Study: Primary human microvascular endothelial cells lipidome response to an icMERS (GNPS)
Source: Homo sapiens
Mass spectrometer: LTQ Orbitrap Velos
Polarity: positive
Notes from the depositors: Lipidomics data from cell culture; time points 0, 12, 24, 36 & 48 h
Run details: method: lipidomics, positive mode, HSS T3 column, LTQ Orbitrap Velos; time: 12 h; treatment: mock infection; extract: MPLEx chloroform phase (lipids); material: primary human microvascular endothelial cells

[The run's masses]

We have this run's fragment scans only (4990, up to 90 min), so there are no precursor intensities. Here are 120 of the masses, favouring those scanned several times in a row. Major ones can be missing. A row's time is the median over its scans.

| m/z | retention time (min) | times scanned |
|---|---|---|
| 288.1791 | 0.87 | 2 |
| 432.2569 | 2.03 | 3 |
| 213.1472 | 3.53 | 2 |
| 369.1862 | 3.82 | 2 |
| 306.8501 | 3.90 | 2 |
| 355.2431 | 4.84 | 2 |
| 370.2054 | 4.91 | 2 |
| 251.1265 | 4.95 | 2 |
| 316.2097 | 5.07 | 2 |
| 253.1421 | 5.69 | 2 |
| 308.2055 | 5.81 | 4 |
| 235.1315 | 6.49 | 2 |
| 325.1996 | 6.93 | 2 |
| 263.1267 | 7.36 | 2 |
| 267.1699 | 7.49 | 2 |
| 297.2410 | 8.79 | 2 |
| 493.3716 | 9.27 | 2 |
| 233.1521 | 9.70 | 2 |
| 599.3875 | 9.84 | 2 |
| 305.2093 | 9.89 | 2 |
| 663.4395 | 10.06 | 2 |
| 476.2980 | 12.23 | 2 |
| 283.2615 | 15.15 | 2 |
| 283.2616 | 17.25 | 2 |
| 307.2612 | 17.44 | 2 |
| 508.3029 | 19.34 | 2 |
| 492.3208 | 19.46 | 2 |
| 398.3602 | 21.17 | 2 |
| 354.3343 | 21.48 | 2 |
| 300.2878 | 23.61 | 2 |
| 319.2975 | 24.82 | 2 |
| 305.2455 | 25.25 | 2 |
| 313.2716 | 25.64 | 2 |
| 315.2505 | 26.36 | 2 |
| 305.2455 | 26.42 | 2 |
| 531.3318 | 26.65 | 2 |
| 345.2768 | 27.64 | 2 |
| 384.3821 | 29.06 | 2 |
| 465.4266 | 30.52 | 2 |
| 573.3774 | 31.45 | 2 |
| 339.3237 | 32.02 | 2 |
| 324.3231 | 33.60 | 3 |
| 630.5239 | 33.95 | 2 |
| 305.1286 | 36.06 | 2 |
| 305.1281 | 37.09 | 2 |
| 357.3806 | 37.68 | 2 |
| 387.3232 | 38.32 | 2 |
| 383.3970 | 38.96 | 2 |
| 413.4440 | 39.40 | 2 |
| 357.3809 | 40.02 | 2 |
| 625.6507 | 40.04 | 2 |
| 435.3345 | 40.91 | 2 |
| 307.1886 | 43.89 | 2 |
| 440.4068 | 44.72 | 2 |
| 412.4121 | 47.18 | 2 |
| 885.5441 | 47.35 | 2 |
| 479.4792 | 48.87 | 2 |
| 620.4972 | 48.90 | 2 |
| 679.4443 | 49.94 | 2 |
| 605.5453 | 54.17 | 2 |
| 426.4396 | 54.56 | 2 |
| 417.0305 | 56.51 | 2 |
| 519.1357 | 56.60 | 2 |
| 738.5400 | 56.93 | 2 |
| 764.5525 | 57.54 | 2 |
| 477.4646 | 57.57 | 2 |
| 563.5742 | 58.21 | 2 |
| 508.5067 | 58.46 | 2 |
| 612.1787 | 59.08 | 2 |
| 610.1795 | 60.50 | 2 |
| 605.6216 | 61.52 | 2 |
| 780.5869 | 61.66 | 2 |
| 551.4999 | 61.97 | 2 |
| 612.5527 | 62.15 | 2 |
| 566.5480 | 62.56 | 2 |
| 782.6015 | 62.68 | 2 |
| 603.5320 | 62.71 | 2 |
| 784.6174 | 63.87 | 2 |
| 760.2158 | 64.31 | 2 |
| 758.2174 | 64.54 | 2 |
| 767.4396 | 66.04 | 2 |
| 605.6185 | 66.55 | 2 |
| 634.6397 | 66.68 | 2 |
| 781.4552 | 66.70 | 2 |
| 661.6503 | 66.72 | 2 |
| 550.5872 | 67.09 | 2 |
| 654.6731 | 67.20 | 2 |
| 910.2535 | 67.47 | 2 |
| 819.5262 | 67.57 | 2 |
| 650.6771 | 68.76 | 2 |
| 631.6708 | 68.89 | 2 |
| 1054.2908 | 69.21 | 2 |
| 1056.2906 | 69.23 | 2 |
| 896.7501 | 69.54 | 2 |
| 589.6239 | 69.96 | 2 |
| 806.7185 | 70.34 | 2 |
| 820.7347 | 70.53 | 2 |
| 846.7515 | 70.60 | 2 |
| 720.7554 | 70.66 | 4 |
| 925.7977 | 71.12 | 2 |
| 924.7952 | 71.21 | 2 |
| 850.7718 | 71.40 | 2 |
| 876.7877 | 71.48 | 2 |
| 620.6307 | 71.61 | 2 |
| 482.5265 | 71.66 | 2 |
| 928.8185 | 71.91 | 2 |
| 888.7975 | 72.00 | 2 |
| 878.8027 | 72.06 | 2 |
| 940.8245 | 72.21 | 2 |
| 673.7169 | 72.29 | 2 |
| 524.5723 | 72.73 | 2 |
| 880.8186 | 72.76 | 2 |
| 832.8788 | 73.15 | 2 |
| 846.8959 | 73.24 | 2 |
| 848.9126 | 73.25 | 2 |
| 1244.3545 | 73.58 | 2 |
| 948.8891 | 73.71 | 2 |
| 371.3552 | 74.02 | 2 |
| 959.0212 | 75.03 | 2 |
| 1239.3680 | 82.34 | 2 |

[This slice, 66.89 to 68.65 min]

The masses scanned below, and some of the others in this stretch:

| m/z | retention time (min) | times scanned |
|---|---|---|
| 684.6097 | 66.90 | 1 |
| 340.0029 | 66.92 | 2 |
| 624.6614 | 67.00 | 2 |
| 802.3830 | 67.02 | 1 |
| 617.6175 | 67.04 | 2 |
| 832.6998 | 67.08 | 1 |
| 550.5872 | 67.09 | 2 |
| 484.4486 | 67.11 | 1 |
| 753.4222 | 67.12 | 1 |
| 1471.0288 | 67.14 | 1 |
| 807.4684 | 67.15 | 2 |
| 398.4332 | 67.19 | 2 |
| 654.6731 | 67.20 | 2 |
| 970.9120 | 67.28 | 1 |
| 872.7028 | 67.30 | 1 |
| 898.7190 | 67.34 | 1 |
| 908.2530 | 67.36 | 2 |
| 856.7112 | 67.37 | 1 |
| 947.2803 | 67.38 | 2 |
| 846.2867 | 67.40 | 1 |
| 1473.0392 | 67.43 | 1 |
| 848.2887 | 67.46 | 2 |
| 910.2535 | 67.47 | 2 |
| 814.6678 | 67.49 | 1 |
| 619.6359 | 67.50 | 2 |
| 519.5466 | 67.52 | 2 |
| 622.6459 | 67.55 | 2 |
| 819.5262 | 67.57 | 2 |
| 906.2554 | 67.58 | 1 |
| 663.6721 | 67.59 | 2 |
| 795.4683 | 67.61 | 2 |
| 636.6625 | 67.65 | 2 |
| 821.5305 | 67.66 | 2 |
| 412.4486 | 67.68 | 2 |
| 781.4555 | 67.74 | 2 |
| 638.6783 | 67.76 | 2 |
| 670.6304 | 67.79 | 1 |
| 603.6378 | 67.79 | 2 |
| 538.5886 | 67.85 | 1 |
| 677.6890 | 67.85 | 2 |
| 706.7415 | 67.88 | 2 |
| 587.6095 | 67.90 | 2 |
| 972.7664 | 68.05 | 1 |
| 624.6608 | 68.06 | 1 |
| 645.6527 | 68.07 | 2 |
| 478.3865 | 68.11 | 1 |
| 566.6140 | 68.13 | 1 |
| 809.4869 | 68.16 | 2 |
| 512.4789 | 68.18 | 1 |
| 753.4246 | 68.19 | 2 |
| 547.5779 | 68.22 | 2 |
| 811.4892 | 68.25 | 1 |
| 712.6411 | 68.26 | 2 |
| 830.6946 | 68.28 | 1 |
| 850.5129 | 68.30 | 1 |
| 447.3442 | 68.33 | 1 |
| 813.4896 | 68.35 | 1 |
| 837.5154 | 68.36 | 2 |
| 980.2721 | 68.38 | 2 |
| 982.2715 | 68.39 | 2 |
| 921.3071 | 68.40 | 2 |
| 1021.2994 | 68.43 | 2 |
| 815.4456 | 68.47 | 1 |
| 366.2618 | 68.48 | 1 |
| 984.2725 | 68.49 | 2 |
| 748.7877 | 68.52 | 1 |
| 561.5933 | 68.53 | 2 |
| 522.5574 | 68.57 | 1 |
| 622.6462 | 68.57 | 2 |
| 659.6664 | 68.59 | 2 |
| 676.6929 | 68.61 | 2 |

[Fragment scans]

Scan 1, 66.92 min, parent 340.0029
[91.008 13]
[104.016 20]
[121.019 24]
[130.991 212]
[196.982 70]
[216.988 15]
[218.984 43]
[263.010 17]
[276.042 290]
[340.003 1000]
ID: Ranked ion formulas (unconfirmed): C12H10N3O5S2+ 0.21.

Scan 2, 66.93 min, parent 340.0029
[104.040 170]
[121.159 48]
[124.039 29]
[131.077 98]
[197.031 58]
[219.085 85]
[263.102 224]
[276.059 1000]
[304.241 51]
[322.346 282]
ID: Ranked ion formulas (unconfirmed): C12H10N3O5S2+ 0.30.

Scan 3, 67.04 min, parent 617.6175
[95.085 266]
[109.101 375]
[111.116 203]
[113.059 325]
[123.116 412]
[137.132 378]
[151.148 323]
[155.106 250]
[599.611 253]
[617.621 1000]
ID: Ranked ion formulas (unconfirmed): C42H81O2+ 0.58. If C42H81O2+: fragment formulas: 599.611 C42H79O+, 155.106 C9H15O2+, 151.148 C11H19+, 137.132 C10H17+, 123.116 C9H15+, 113.059 C6H9O2+, 111.116 C8H15+, 109.101 C8H13+, 95.085 C7H11+.

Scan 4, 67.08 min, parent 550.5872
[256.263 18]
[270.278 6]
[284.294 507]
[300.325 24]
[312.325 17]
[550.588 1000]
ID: Tentative composition C37H76NO+. This scan alone may not settle the call.
Peak formulas, by exact mass: m/z 284.294 C18H38NO+ | m/z 300.325 C19H42NO+ | m/z 550.588 C37H76NO+ (precursor)

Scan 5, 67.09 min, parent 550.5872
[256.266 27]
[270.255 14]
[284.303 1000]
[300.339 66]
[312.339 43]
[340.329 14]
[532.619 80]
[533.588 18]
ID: Tentative composition C37H76NO+. This scan alone may not settle the call.

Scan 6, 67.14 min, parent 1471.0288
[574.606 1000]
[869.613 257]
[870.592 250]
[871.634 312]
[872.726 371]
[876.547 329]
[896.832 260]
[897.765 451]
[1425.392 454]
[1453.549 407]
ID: Tentative composition C81H150NO17P2+. Much of the strong signal is not assigned to this ion.

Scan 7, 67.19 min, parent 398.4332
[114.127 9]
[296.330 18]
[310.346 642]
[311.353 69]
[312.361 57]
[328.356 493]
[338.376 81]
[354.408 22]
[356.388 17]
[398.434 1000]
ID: Composition C26H56NO+; not identified further.
Peak formulas, by exact mass: m/z 310.346 C21H44N+ (C5H12O lost) | m/z 312.361 C21H46N+ (C5H10O lost) | m/z 328.356 C21H46NO+ (C5H10 lost) | m/z 338.376 C23H48N+ (C3H8O lost) | m/z 398.434 C26H56NO+ (precursor)

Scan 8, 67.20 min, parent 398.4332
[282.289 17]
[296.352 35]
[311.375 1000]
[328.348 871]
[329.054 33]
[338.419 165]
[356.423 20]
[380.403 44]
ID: Composition C26H56NO+; not identified further. This scan alone may not settle the call.

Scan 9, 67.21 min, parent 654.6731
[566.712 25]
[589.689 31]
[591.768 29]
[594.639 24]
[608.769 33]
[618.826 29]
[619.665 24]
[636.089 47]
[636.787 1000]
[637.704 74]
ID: Reads as inorganic or metal-containing ion.

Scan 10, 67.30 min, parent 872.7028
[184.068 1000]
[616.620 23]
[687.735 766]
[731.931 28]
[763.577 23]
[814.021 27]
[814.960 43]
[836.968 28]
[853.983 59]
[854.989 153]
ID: Tentative composition C50H99NO8P+. This scan alone may not settle the call.

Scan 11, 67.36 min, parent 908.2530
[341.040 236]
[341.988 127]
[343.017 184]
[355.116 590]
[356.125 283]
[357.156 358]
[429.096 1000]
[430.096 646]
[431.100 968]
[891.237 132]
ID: Reads as siloxane background ion. This scan alone may not settle the call.

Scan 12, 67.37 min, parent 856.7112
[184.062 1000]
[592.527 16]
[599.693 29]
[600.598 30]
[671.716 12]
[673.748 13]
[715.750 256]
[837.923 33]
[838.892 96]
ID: Tentative composition C50H99NO7P+. This scan alone may not settle the call.

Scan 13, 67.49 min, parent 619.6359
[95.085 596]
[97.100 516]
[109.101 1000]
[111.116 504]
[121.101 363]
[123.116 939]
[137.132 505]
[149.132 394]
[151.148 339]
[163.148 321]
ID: C42H83O2+; most likely C42H82O2 as [M+H]+. No structure assigned.
Peak formulas, by exact mass: m/z 95.085 C7H11+ | m/z 97.100 C7H13+ | m/z 109.101 C8H13+ | m/z 111.116 C8H15+ | m/z 121.101 C9H13+ | m/z 123.116 C9H15+ | m/z 137.132 C10H17+ | m/z 149.132 C11H17+ | m/z 151.148 C11H19+ | m/z 163.148 C12H19+

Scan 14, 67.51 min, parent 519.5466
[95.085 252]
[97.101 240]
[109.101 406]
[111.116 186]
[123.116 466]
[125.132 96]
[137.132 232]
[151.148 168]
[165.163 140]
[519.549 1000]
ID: C36H71O+; most likely C36H70O as [M+H]+. No structure assigned.
Peak formulas, by exact mass: m/z 95.085 C7H11+ | m/z 97.101 C7H13+ | m/z 109.101 C8H13+ | m/z 111.116 C8H15+ | m/z 123.116 C9H15+ | m/z 125.132 C9H17+ | m/z 137.132 C10H17+ | m/z 151.148 C11H19+ | m/z 165.163 C12H21+ | m/z 519.549 C36H71O+ (precursor)
Chance of each structure for C36H70O [M+H]+: hexatriacont-27-en-2-one, CCCCCCCCC=CCCCCCCCCCCCCCCCCCCCCCCCCC(C)=O 0.14 | hexatriacont-27-en-18-one, CCCCCCCCC=CCCCCCCCCC(=O)CCCCCCCCCCCCCCCCC 0.04 | something else 0.82

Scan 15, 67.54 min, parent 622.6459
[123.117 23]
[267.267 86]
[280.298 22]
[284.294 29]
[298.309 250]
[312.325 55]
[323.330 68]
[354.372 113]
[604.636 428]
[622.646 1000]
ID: C41H84NO2+; most likely C41H83NO2 as [M+H]+. No structure assigned.
Peak formulas, by exact mass: m/z 123.117 C9H15+ | m/z 267.267 C18H35O+ | m/z 280.298 C19H38N+ | m/z 284.294 C18H38NO+ | m/z 298.309 C19H40NO+ | m/z 312.325 C20H42NO+ | m/z 323.330 C22H43O+ | m/z 354.372 C23H48NO+ | m/z 604.636 C41H82NO+ (H2O lost) | m/z 622.646 C41H84NO2+ (precursor)

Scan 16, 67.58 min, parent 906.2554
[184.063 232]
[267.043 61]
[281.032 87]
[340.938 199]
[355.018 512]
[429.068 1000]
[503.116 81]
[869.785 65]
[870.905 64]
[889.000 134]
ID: Reads as siloxane background ion. This scan alone may not settle the call.

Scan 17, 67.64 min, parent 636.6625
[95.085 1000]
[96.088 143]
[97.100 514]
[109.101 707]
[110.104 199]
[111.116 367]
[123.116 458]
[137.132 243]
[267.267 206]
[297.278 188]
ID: Composition C42H86NO2+; not identified further.
Peak formulas, by exact mass: m/z 95.085 C7H11+ | m/z 97.100 C7H13+ | m/z 109.101 C8H13+ | m/z 111.116 C8H15+ | m/z 123.116 C9H15+ | m/z 137.132 C10H17+ | m/z 267.267 C18H35O+ | m/z 297.278 C19H37O2+

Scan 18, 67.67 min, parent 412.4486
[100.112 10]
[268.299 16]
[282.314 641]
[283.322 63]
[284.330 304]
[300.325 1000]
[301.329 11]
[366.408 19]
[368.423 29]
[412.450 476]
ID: C27H58NO+; most likely C27H58NO as [M]+. No structure assigned. Class: Organonitrogen compounds.
Peak formulas, by exact mass: m/z 282.314 C19H40N+ (C8H18O lost) | m/z 284.330 C19H42N+ (C8H16O lost) | m/z 300.325 C19H42NO+ (C8H16 lost) | m/z 412.450 C27H58NO+ (precursor)

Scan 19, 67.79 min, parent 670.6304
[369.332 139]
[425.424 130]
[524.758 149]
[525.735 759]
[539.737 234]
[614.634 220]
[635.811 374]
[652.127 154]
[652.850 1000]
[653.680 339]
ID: Tentative composition C41H84NO5+.

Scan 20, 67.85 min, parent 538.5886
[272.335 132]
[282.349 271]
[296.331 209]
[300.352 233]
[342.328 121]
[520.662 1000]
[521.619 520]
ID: Tentative composition C36H76NO+.

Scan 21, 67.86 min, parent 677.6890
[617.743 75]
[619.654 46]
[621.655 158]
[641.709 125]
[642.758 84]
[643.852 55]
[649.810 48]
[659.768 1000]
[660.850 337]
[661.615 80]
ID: Reads as inorganic or metal-containing ion.

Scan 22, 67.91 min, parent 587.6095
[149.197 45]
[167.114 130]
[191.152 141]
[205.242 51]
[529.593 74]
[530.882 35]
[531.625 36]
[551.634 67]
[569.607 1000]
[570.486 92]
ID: Tentative composition C41H79O+. This ion alone may not settle the call.

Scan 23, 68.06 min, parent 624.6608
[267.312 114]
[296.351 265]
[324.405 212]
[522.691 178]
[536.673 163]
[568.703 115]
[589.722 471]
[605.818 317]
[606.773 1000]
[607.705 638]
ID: Reads as inorganic or metal-containing ion.

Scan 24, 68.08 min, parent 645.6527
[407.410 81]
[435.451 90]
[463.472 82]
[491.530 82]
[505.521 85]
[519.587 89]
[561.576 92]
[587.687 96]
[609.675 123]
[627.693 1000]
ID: Tentative composition C44H85O2+. This scan alone may not settle the call. Much of the strong signal is not assigned to this ion.

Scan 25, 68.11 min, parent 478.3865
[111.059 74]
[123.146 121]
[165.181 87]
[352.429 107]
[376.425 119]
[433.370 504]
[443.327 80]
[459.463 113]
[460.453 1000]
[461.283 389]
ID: Tentative composition C29H52NO4+.

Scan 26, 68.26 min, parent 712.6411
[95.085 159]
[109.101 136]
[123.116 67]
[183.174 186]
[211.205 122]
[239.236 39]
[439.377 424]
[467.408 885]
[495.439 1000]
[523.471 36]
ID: Level 3: TG 40:0 | C43H82O6 | [M+NH4]+.
Peak formulas, by exact mass: m/z 95.085 C7H11+ | m/z 109.101 C8H13+ | m/z 123.116 C9H15+ | m/z 183.174 C12H23O+ | m/z 211.205 C14H27O+ | m/z 439.377 C27H51O4+ | m/z 467.408 C29H55O4+ | m/z 495.439 C31H59O4+

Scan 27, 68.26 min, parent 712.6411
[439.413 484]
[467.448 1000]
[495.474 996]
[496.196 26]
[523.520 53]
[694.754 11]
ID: Tentative composition C43H86NO6+.
Peak formulas, by exact mass: m/z 439.413 C28H55O3+ | m/z 495.474 C32H63O3+

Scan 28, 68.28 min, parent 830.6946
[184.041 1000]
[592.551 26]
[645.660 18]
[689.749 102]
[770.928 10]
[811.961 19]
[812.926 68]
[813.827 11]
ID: Tentative composition C48H97NO7P+. This scan alone may not settle the call.

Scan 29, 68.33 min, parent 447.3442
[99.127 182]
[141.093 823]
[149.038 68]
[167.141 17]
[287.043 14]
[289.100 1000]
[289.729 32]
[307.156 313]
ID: C28H47O4+; most likely C28H46O4 as [M+H]+. No structure assigned. Much of the strong signal is not assigned to this ion.

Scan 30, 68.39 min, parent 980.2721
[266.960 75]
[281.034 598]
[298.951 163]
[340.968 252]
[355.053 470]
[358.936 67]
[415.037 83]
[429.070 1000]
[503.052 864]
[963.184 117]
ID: Reads as siloxane background ion. This scan alone may not settle the call.

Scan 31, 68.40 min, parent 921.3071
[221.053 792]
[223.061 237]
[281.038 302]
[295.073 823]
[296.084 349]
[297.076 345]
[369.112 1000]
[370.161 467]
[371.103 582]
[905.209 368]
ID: Reads as siloxane background ion. This scan alone may not settle the call.

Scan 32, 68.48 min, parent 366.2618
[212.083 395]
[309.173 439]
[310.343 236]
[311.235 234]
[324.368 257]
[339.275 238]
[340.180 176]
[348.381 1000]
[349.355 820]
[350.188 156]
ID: Tentative composition C21H36NO4+.

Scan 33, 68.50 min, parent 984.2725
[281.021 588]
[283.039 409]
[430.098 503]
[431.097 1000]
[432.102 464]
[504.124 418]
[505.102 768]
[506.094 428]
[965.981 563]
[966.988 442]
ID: Reads as siloxane background ion. This scan alone may not settle the call.

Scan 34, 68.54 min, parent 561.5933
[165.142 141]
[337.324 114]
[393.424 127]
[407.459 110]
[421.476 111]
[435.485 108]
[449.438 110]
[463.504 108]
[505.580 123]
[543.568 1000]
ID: Tentative composition C39H77O+. This ion alone may not settle the call.

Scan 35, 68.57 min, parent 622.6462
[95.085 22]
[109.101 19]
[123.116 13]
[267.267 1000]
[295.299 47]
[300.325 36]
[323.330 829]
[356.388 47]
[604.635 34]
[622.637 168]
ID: Tentative composition C41H84NO2+.
Peak formulas, by exact mass: m/z 267.267 C18H35O+ | m/z 295.299 C20H39O+ | m/z 323.330 C22H43O+ | m/z 356.388 C23H50NO+

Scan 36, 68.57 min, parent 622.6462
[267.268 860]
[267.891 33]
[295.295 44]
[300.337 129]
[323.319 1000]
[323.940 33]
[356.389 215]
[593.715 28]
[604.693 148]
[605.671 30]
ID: Tentative composition C41H84NO2+. This scan alone may not settle the call.

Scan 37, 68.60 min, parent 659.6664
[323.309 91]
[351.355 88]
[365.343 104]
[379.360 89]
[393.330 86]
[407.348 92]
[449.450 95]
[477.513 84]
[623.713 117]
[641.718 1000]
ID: Tentative composition C45H87O2+. This ion alone may not settle the call. Much of the strong signal is not assigned to this ion.

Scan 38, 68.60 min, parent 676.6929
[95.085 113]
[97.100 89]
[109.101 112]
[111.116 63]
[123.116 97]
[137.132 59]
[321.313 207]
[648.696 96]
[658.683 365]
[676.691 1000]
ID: Tentative composition C45H90NO2+.
Peak formulas, by exact mass: m/z 95.085 C7H11+ | m/z 97.100 C7H13+ | m/z 109.101 C8H13+ | m/z 111.116 C8H15+ | m/z 123.116 C9H15+ | m/z 137.132 C10H17+ | m/z 321.313 C22H41O+ | m/z 648.696 C44H90NO+ (CO lost) | m/z 658.683 C45H88NO+ (H2O lost) | m/z 676.691 C45H90NO2+ (precursor)

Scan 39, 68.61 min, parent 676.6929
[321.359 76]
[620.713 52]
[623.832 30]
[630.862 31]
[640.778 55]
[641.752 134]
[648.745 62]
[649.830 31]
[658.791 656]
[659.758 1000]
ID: Tentative composition C45H90NO2+. This scan alone may not settle the call. Much of the strong signal is not assigned to this ion.

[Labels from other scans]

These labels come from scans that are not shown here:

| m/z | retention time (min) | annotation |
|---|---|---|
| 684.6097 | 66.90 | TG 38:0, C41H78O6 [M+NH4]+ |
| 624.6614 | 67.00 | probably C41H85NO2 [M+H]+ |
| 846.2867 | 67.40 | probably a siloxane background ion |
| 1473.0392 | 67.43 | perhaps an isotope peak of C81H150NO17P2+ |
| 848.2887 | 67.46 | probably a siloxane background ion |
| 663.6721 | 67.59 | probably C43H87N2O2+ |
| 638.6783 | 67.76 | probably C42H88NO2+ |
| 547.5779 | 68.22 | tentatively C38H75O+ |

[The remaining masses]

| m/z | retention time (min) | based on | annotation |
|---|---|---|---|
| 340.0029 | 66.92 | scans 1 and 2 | unlabelled |
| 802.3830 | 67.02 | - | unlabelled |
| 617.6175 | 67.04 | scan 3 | unlabelled |
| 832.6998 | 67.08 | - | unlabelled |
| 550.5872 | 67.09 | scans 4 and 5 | tentatively C37H76NO+ |
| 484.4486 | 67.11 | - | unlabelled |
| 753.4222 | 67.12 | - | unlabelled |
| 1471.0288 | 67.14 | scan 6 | tentatively C81H150NO17P2+ (the spectrum may be mixed) |
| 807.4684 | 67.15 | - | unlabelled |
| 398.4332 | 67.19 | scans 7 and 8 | C26H56NO+ |
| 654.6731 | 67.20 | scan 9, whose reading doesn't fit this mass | unlabelled |
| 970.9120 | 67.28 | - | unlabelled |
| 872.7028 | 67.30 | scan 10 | tentatively C50H99NO8P+ |
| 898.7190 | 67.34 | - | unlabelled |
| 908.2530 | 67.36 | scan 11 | probably a siloxane background ion |
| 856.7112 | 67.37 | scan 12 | tentatively C50H99NO7P+ |
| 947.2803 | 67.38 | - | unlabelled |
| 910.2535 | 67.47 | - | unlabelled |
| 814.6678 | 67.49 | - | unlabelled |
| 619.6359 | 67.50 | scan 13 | probably C42H82O2 [M+H]+ |
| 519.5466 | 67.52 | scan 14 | probably C36H70O [M+H]+ |
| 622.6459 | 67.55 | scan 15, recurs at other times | probably C41H83NO2 [M+H]+ (perhaps background, or a peak's tail) |
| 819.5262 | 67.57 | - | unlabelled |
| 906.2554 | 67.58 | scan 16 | probably a siloxane background ion |
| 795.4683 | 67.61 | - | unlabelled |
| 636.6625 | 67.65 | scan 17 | C42H86NO2+ |
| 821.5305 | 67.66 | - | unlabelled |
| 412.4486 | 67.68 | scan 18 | probably C27H58NO [M]+ |
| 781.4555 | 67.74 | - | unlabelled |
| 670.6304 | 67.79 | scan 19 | tentatively C41H84NO5+ |
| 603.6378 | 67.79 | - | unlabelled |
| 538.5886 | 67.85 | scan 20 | tentatively C36H76NO+ |
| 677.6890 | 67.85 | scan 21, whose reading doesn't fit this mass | unlabelled |
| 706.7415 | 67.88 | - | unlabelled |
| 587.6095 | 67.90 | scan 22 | tentatively C41H79O+ |
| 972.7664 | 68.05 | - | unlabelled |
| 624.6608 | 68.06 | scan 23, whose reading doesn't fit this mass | unlabelled |
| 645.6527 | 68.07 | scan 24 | tentatively C44H85O2+ (the spectrum may be mixed) |
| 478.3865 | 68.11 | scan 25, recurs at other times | tentatively C29H52NO4+ (perhaps background, or a peak's tail) |
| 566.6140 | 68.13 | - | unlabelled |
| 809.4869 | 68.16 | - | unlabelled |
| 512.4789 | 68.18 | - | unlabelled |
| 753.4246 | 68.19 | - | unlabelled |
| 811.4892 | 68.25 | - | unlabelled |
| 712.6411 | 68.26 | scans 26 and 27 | TG 40:0, C43H82O6 [M+NH4]+ |
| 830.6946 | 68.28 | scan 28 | tentatively C48H97NO7P+ |
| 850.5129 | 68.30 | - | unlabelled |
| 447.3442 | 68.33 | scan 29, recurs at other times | probably C28H46O4 [M+H]+ (the spectrum may be mixed) (perhaps background, or a peak's tail) |
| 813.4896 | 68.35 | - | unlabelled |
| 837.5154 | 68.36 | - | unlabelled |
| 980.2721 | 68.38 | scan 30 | probably a siloxane background ion |
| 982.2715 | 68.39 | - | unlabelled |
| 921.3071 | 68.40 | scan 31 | probably a siloxane background ion |
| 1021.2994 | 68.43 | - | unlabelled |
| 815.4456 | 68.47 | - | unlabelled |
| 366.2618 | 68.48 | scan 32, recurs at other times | tentatively C21H36NO4+ (perhaps background, or a peak's tail) |
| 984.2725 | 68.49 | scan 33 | probably a siloxane background ion |
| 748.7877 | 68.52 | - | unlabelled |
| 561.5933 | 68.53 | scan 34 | tentatively C39H77O+ |
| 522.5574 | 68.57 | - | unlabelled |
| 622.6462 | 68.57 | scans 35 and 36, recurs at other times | tentatively C41H84NO2+ (perhaps background, or a peak's tail) |
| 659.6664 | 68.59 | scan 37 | tentatively C45H87O2+ (the spectrum may be mixed) |
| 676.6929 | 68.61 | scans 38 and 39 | tentatively C45H90NO2+ |